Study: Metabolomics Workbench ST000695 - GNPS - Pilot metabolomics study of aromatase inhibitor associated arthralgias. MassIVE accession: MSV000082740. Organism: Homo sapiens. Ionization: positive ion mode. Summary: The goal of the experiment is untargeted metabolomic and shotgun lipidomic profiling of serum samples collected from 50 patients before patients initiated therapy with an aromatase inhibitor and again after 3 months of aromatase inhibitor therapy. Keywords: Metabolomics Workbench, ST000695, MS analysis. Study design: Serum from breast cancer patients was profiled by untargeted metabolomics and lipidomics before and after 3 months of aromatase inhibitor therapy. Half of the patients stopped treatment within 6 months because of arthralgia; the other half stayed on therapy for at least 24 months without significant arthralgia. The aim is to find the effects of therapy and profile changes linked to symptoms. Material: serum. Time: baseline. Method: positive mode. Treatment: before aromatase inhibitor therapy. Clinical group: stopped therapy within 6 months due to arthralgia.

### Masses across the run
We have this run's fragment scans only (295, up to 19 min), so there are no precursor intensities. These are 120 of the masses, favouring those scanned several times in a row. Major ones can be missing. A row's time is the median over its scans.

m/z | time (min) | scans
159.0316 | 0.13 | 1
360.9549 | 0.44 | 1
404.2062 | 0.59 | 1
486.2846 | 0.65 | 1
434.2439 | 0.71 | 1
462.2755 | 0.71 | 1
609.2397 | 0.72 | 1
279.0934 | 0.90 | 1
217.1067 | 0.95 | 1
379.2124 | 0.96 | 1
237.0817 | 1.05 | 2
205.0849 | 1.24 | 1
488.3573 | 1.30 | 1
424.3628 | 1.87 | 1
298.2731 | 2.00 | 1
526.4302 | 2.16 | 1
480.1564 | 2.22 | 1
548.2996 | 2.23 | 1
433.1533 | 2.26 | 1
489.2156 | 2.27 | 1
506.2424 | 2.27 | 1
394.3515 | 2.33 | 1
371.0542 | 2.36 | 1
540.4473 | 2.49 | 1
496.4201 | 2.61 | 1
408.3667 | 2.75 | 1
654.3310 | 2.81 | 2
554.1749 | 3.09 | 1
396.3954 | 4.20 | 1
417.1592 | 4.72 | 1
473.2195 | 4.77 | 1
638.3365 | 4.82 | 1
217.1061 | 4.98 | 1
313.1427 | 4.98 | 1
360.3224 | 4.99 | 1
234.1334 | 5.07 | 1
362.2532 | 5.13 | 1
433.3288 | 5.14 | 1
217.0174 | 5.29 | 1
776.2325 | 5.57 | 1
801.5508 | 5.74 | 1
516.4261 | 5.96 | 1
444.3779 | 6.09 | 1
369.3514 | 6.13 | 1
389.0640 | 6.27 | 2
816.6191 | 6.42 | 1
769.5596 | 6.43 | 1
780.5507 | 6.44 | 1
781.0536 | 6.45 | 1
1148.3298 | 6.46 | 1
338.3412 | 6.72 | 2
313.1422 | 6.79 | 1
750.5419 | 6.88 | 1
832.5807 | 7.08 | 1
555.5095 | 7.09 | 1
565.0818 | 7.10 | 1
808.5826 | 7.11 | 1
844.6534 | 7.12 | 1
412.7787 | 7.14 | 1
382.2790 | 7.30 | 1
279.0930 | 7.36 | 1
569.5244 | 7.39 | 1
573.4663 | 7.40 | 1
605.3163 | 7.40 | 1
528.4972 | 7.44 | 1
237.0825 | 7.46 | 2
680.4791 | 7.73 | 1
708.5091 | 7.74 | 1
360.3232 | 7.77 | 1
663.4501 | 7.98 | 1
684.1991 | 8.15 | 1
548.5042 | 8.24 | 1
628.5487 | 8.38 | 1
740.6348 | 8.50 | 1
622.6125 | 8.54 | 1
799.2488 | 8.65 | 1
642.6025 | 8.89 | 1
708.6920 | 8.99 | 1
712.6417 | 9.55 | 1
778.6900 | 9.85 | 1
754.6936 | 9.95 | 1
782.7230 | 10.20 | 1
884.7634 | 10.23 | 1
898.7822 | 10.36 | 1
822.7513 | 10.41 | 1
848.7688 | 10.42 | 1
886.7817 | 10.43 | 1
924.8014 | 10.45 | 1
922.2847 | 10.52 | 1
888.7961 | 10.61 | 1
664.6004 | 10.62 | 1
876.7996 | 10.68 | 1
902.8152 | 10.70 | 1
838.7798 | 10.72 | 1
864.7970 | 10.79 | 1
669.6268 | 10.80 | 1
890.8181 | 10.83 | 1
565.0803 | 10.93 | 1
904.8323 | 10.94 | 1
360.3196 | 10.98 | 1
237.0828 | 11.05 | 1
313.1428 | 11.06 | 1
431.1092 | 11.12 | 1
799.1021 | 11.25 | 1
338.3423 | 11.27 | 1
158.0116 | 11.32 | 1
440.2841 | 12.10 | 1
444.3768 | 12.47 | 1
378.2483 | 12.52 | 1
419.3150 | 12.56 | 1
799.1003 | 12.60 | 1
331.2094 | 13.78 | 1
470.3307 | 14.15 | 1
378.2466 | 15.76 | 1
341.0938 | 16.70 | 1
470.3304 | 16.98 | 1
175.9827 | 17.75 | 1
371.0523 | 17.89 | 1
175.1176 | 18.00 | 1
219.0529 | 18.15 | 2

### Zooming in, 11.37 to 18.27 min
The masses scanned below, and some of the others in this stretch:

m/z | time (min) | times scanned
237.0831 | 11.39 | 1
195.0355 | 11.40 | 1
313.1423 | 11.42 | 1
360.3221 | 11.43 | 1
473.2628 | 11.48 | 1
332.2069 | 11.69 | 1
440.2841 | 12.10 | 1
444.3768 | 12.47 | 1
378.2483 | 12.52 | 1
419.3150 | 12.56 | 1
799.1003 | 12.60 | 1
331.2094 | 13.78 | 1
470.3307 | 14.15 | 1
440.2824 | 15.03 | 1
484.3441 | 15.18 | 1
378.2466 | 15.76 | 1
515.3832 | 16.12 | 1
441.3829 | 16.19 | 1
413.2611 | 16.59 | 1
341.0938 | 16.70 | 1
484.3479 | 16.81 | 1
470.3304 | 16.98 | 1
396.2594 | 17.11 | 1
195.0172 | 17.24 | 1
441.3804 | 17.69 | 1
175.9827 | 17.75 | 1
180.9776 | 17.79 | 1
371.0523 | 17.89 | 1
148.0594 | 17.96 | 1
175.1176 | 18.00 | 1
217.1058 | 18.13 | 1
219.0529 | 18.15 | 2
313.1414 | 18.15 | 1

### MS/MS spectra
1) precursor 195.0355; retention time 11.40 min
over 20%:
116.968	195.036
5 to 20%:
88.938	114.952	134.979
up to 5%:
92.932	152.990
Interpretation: Likely inorganic or metal-containing ion. (p = 0.80)

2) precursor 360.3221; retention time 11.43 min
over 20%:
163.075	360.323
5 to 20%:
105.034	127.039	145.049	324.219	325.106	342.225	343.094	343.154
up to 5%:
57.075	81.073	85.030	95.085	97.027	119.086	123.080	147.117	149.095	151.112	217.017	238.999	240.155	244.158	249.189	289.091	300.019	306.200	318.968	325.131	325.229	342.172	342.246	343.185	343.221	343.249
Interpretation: Ion formula probably C22H43NNaO+. This ion alone may not settle the call.

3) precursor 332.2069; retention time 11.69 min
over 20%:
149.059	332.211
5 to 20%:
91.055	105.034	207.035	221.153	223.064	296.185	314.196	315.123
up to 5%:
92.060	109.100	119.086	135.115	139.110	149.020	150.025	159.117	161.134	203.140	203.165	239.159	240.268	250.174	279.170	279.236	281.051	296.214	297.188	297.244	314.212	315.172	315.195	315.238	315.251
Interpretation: Losses from the precursor: H2O to 314.196, 2 H2O to 296.185. Small ions: 91.055 C7H7+. No formula scored well. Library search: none.

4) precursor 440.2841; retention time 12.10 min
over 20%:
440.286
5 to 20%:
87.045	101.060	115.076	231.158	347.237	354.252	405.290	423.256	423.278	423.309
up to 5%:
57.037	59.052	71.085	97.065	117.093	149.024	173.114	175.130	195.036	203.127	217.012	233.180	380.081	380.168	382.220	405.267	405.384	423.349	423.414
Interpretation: Small ions: 87.045 C4H7O2+, 71.085 C5H11+. No formula scored well. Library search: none.

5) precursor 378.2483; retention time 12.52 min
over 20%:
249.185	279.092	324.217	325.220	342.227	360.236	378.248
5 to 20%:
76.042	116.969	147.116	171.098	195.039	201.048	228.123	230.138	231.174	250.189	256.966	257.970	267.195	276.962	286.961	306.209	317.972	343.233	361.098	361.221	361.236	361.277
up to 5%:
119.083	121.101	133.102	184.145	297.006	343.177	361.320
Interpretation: Ion C18H36NO7+, likely [M+H]+ of C18H35NO7; structure open. (p = 0.87).
Peak assignments: m/z 121.101 C9H13+; m/z 133.102 C10H13+; m/z 147.116 C11H15+; m/z 230.138 C11H20NO4+; m/z 231.174 C16H23O+; m/z 249.185 C16H25O2+; m/z 267.195 C16H27O3+; m/z 324.217 C18H30NO4+ (loss of 3 H2O); m/z 342.227 C18H32NO5+ (loss of 2 H2O); m/z 360.236 C18H34NO6+ (loss of H2O); m/z 361.221 C18H33O7+ (loss of NH3); m/z 378.248 C18H36NO7+ precursor

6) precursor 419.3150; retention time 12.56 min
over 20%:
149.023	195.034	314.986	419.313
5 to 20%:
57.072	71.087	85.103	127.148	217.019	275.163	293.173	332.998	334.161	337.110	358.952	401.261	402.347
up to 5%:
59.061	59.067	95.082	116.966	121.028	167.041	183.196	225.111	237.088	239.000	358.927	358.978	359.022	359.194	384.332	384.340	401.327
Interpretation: Likely Diisononyl phthalate, CC(C)CCCCCCOC(=O)c1ccccc1C(=O)OCCCCCCC(C)C or a close isomer (C26H42O4, [M+H]+). (p = 0.85). Likely class: Benzene and substituted derivatives.
Peak assignments: m/z 127.148 C9H19+; m/z 149.023 C8H5O3+; m/z 275.163 C17H23O3+; m/z 293.173 C17H25O4+; m/z 419.313 C26H43O4+ precursor
Ranked candidates for C26H42O4 [M+H]+: Diisononyl phthalate, CC(C)CCCCCCOC(=O)c1ccccc1C(=O)OCCCCCCC(C)C, p=0.28; Bis(3,5,5-trimethylhexyl) phthalate, CC(CCOC(=O)c1ccccc1C(=O)OCCC(C)CC(C)(C)C)CC(C)(C)C, p=0.07; Dinonyl phthalate, CCCCCCCCCOC(=O)c1ccccc1C(=O)OCCCCCCCCC, p=0.04; none of these, p=0.61

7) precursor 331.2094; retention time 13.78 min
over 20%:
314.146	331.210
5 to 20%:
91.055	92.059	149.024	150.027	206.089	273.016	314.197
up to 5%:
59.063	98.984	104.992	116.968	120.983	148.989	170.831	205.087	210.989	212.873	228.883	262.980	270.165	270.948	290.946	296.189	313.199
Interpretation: Losses from the precursor: H2O to 313.199. Small ions: 91.055 C7H7+. No formula scored well. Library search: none.

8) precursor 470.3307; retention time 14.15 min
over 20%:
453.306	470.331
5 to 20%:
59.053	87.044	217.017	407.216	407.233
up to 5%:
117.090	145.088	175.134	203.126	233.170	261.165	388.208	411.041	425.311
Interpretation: Losses from the precursor: NH3 to 453.306. Small ions: 87.044 C4H7O2+. No formula scored well. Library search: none.

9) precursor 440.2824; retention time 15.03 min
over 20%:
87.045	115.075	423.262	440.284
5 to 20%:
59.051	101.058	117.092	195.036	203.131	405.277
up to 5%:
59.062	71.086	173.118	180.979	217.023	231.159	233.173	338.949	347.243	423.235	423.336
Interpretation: Small ions: 173.118 C9H17O3+, 117.092 C6H13O2+, 87.045 C4H7O2+. No formula scored well. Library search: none.

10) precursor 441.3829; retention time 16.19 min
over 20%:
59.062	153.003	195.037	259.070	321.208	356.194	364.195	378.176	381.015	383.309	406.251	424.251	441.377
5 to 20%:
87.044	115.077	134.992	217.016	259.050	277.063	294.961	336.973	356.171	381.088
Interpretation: Small ions: 115.077 C6H11O2+, 87.044 C4H7O2+. No formula scored well. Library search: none.

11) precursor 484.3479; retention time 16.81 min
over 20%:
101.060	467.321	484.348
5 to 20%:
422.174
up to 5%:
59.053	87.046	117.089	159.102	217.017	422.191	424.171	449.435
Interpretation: Losses from the precursor: NH3 to 467.321. Ranked ion formulas (unconfirmed): C23H50NO9+ 0.58. If right, neutral C23H46O9, [M+NH4]+. If C23H50NO9+: peaks explained: 467.321 C23H47O9+, 159.102 C8H15O3+, 101.060 C5H9O2+. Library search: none.

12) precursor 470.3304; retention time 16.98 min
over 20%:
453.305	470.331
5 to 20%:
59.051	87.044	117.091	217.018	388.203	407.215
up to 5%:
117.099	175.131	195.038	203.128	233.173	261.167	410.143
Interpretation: Losses from the precursor: NH3 to 453.305. Small ions: 87.044 C4H7O2+. No formula scored well. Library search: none.

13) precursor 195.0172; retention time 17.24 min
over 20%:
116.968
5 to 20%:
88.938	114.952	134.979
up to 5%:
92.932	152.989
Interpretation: Likely inorganic or metal-containing ion. (p = 0.80)

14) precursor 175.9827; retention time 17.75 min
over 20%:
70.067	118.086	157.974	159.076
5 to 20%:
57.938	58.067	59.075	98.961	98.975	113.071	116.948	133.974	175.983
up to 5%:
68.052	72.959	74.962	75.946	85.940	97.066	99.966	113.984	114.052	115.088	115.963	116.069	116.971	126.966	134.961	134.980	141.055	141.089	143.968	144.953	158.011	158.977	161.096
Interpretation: Likely inorganic or metal-containing ion. (p = 0.80)

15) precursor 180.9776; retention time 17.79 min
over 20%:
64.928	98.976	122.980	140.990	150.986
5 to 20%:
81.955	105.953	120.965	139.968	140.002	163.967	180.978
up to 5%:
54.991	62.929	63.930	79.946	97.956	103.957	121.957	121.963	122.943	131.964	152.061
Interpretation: Likely inorganic or metal-containing ion. (p = 0.80)

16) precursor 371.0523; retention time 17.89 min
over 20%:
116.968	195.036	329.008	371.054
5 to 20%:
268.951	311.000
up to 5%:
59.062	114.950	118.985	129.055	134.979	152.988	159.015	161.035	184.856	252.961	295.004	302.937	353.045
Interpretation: Likely metal adduct ion. (p = 0.78)

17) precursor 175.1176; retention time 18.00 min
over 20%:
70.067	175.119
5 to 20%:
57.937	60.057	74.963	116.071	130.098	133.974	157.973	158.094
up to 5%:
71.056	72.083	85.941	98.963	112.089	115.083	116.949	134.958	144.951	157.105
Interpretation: Ion formula probably C6H15N4O2+. A better scan would help confirm this.

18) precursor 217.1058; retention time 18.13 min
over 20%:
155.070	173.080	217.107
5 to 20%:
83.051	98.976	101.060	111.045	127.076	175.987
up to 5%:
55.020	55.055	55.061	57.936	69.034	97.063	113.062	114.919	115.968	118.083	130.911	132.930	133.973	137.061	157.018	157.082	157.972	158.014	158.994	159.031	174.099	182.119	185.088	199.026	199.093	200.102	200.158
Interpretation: Likely Lactone G (AA-DEG), O=C1CCCCC(=O)OCCOCCO1 or a close isomer (C10H16O5, [M+H]+).

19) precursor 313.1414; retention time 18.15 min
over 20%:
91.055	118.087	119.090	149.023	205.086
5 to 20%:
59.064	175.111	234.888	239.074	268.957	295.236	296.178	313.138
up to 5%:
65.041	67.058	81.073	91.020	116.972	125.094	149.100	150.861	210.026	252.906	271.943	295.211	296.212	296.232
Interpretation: Ion formula probably C19H21O4+. The call may need more than this one scan.

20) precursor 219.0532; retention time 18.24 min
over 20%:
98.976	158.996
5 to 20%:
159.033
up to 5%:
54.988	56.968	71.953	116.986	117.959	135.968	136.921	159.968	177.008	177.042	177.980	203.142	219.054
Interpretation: Likely metal adduct ion. (p = 0.60)

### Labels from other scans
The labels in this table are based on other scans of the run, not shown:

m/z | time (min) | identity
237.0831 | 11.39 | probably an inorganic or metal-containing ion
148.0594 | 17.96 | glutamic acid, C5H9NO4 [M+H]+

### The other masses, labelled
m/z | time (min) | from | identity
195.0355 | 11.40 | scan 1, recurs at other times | probably an inorganic or metal-containing ion (perhaps background, or a peak's tail)
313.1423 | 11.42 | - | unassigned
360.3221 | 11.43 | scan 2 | tentatively C22H43NNaO+
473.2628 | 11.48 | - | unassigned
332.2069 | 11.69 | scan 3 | unassigned
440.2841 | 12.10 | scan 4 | unassigned
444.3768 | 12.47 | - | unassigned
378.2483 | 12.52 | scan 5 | probably C18H35NO7 [M+H]+
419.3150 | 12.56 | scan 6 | likely Diisononyl phthalate or an isomer, C26H42O4 [M+H]+, usually a lab contaminant
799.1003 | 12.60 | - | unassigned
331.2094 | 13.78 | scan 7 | unassigned
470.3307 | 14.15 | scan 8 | unassigned
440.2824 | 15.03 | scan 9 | unassigned
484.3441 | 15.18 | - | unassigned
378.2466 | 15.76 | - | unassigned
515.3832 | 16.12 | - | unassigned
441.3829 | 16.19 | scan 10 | unassigned
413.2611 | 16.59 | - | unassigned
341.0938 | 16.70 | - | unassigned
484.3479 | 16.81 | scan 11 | unassigned
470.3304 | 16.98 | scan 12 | unassigned
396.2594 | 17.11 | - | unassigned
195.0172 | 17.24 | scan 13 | probably an inorganic or metal-containing ion
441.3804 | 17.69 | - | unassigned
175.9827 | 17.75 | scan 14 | probably an inorganic or metal-containing ion
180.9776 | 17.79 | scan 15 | probably an inorganic or metal-containing ion
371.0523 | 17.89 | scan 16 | probably a metal adduct ion
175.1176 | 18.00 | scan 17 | tentatively C6H15N4O2+
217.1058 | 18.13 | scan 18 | likely Lactone G (AA-DEG) or an isomer, C10H16O5 [M+H]+, usually a lab contaminant
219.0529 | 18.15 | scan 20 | probably a metal adduct ion
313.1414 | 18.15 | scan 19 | tentatively C19H21O4+